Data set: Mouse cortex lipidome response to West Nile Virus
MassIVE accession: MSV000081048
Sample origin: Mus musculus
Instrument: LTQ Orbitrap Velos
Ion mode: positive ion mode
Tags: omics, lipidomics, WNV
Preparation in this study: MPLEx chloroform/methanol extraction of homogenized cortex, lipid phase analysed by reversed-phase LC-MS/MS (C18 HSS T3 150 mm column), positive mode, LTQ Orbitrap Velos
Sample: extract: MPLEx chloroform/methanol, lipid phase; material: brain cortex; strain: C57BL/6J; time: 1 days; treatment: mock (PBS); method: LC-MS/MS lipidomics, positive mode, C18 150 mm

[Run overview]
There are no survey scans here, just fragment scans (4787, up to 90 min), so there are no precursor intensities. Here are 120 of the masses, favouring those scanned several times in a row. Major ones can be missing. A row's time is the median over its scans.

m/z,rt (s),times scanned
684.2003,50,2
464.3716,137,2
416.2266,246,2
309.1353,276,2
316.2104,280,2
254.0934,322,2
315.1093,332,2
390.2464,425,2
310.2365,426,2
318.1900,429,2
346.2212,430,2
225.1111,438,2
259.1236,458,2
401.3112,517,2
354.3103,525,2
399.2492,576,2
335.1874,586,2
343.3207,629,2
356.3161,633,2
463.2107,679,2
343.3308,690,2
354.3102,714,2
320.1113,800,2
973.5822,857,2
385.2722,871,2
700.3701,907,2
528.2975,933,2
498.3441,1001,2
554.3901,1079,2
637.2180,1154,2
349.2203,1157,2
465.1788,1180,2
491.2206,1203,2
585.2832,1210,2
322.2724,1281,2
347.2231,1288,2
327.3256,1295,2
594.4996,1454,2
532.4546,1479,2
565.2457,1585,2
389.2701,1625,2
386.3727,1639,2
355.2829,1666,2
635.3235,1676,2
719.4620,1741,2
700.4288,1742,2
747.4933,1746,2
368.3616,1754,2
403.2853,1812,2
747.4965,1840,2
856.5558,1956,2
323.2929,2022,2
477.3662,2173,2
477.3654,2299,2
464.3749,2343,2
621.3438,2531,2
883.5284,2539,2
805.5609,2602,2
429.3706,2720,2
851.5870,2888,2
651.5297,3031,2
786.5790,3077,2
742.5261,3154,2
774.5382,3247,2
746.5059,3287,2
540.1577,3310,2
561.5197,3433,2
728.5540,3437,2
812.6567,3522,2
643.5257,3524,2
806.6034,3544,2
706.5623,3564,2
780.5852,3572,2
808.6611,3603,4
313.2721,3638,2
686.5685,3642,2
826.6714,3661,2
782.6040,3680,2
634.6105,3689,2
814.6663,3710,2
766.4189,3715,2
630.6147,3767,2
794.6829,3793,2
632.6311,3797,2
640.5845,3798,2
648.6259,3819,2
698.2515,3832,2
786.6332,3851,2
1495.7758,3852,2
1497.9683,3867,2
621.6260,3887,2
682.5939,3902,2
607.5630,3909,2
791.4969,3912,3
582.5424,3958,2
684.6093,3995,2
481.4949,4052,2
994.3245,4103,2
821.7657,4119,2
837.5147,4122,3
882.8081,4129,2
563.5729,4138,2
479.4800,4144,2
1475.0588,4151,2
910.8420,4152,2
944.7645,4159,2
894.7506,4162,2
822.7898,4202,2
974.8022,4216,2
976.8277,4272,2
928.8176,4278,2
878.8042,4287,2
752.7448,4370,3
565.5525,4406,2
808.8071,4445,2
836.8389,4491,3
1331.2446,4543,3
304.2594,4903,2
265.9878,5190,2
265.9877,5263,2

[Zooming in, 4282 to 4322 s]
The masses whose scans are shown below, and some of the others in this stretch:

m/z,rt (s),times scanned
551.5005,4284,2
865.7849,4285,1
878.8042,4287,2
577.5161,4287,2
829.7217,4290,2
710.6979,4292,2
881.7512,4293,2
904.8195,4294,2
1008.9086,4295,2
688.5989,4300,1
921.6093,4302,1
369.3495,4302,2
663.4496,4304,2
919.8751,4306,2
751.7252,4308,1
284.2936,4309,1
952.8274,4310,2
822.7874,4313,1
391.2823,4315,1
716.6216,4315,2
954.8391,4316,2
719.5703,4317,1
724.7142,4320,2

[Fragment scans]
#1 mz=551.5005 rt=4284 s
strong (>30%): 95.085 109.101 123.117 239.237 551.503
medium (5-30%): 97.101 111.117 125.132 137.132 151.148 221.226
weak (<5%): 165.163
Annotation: Peaks explained: 239.237 C16H31O+, 137.132 C10H17+, 123.117 C9H15+, 109.101 C8H13+, 97.101 C7H13+, 95.085 C7H11+. Ion formula C35H67O4+; adduct and structure open. Class: Glycerolipids.

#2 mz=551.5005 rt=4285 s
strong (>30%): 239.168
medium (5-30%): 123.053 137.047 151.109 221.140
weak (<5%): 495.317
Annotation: Ion formula C35H67O4+; adduct and structure open. This scan alone may not settle the call.

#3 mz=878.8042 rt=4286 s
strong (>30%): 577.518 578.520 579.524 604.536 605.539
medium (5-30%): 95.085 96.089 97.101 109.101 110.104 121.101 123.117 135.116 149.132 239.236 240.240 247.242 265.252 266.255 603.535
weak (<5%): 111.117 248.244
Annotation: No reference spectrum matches. Formula: undetermined. Fragments with one fitting formula: 135.116 C10H15+, 121.101 C9H13+, 109.101 C8H13+, 97.101 C7H13+, 95.085 C7H11+.

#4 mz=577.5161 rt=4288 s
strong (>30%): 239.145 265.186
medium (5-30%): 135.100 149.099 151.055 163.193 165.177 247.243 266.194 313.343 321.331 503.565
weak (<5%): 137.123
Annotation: Ion formula C37H69O4+; adduct and structure open. This scan alone may not settle the call.

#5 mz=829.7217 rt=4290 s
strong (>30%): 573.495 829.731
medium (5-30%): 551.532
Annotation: Best ion formula, uncertain: C53H97O6+. Much of the strong signal is not assigned to this ion.

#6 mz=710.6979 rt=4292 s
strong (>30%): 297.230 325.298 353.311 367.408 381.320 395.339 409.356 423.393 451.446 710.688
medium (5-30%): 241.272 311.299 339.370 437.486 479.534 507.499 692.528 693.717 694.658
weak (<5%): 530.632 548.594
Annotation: Best ion formula, uncertain: C45H92NO4+. This scan alone may not settle the call. Much of the strong signal is not assigned to this ion.

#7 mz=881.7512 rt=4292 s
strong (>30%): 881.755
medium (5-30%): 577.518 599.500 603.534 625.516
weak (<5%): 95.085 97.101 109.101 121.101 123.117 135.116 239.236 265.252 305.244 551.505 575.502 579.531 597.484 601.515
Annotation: Assigned ions: 625.516 C39H70NaO4+, 597.484 C37H66NaO4+, 265.252 C18H33O+, 109.101 C8H13+, 97.101 C7H13+, 95.085 C7H11+. C55H102NaO6+; most likely C55H102O6 as [M+Na]+. No structure assigned.

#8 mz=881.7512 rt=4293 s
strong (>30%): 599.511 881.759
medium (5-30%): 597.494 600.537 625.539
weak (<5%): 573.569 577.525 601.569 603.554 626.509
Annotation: Ion formula C55H102NaO6+; adduct and structure open. This scan alone may not settle the call.

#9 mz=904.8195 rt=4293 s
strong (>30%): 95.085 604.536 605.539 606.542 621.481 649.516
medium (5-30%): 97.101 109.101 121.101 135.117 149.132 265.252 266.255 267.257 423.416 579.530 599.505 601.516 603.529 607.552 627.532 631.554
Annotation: Best ion formula, uncertain: C57H108NO6+. The selected precursor is its M+2 isotope peak.

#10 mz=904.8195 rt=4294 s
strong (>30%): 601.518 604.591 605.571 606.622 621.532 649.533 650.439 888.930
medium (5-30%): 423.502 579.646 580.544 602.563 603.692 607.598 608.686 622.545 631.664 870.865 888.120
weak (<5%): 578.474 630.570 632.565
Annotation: Best ion formula, uncertain: C57H108NO6+. The selected precursor is its M+2 isotope peak.

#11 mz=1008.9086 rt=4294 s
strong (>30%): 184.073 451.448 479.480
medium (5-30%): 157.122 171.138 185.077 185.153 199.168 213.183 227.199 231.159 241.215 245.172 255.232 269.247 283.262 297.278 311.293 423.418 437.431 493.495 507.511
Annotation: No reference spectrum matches. Formula: undetermined.

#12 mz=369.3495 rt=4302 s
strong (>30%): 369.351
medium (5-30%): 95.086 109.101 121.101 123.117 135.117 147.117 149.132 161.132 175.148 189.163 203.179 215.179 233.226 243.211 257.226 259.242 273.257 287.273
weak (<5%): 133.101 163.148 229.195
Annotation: Assigned ions: 161.132 C12H17+, 147.117 C11H15+, 135.117 C10H15+. Ion formula C27H45+; adduct and structure open. Class: Steroids and steroid derivatives.

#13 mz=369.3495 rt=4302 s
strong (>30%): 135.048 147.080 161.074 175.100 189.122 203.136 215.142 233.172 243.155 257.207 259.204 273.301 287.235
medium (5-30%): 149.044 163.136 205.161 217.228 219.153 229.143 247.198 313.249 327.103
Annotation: Ion formula C27H45+; adduct and structure open. This scan alone may not settle the call. Much of the strong signal is not assigned to this ion.

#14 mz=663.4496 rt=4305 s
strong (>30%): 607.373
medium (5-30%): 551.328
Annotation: Ion formula C42H64O4P+; adduct and structure open. This scan alone may not settle the call. Much of the strong signal is not assigned to this ion.

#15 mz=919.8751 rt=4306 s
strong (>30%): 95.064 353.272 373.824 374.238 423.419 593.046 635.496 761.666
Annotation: Best ion formula, uncertain: C58H115N2O5+. This scan alone may not settle the call.

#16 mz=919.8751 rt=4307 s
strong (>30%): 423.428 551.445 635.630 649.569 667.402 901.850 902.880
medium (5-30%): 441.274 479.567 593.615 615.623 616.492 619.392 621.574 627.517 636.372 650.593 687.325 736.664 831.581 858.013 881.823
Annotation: Best ion formula, uncertain: C58H115N2O5+. This scan alone may not settle the call.

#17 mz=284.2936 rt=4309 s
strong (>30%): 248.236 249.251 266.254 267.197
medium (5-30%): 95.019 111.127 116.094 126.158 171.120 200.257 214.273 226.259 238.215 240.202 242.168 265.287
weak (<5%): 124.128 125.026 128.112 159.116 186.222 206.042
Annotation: Best ion formula, uncertain: C18H38NO+.

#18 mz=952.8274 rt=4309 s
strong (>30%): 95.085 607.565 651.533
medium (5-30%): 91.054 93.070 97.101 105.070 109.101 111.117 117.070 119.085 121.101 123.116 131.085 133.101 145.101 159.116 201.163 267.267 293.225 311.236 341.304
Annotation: [M+NH4]+ of TG 58:6, C61H106O6 (rule-based lipid annotation).

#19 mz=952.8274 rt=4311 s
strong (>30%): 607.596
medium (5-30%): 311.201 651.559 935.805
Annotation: Fragments: 935.805 C61H107O6+, 311.201 C21H27O2+. Best ion formula, uncertain: C61H110NO6+.

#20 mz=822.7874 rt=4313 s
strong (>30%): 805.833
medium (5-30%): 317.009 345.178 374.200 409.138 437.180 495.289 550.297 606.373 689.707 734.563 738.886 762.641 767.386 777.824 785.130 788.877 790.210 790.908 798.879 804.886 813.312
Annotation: Best ion formula, uncertain: C52H104NO5+. This scan alone may not settle the call.

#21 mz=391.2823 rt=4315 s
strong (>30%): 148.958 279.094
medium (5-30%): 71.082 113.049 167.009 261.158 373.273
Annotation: Best ion formula, uncertain: C24H39O4+. Much of the strong signal is not assigned to this ion.

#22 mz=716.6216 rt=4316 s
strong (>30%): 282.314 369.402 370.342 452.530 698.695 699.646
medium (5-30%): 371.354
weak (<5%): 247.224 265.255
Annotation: Best ion formula, uncertain: C49H80NO2+. The selected precursor is its M+2 isotope peak.

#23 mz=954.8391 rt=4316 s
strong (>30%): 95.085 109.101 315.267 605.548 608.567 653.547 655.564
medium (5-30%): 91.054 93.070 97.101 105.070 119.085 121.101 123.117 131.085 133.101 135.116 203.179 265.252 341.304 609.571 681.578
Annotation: Ion formula C61H112NO6+; adduct and structure open. Class: Glycerolipids.

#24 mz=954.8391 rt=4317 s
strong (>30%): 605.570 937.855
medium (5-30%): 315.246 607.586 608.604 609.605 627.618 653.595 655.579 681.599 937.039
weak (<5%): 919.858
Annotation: Best ion formula, uncertain: C61H112NO6+. This scan alone may not settle the call.

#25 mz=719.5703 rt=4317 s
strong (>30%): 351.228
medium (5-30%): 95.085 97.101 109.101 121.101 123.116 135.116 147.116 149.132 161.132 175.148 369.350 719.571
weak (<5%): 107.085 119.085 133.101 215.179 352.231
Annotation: Peaks explained: 351.228 C22H32NaO2+, 147.116 C11H15+. Likely the lipid CE 22:6 (C49H76O2, [M+Na]+).

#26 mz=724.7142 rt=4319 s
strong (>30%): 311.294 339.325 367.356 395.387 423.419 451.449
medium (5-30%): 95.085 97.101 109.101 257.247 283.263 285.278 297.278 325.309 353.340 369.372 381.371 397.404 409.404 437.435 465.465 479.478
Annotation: Assigned product ions: 451.449 C30H59O2+, 423.419 C28H55O2+, 395.387 C26H51O2+, 367.356 C24H47O2+, 339.325 C22H43O2+, 311.294 C20H39O2+. [M+NH4]+ of C46H90O4; a weak lead is 2-hexadecanoyloxytetradecyl hexadecanoate, CCCCCCCCCCCCCCCC(=O)OCC(CCCCCCCCCCCC)OC(=O)CCCCCCCCCCCCCCC or something close to it.

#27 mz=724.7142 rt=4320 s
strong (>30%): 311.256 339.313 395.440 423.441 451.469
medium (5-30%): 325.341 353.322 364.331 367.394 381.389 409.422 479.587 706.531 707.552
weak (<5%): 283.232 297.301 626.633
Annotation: Best ion formula, uncertain: C46H94NO4+. This scan alone may not settle the call.

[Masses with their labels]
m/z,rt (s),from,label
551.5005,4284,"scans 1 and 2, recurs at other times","C35H67O4+ (perhaps background, or a peak's tail)"
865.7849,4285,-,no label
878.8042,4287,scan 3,no label
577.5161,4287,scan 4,probably C37H69O4+
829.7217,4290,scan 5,tentatively C53H97O6+ (the spectrum may be mixed)
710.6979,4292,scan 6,tentatively C45H92NO4+ (the spectrum may be mixed)
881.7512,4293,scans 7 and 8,probably C55H102O6 [M+Na]+
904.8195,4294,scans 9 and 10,perhaps an isotope peak of C57H108NO6+
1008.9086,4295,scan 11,no label
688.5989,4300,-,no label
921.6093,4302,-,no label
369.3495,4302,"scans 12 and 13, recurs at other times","C27H45+ (perhaps background, or a peak's tail)"
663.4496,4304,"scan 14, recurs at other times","probably C42H64O4P+ (the spectrum may be mixed) (perhaps background, or a peak's tail)"
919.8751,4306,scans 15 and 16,tentatively C58H115N2O5+
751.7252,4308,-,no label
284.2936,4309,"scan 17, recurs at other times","tentatively C18H38NO+ (perhaps background, or a peak's tail)"
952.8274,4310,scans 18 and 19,"TG 58:6, C61H106O6 [M+NH4]+"
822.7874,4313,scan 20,tentatively C52H104NO5+
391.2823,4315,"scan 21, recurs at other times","tentatively C24H39O4+ (the spectrum may be mixed) (perhaps background, or a peak's tail)"
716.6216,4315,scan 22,perhaps an isotope peak of C49H80NO2+
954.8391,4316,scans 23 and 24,C61H112NO6+
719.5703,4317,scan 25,"likely CE 22:6, C49H76O2 [M+Na]+"
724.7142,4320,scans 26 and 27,"tentatively 2-hexadecanoyloxytetradecyl hexadecanoate or an isomer, C46H90O4 [M+NH4]+"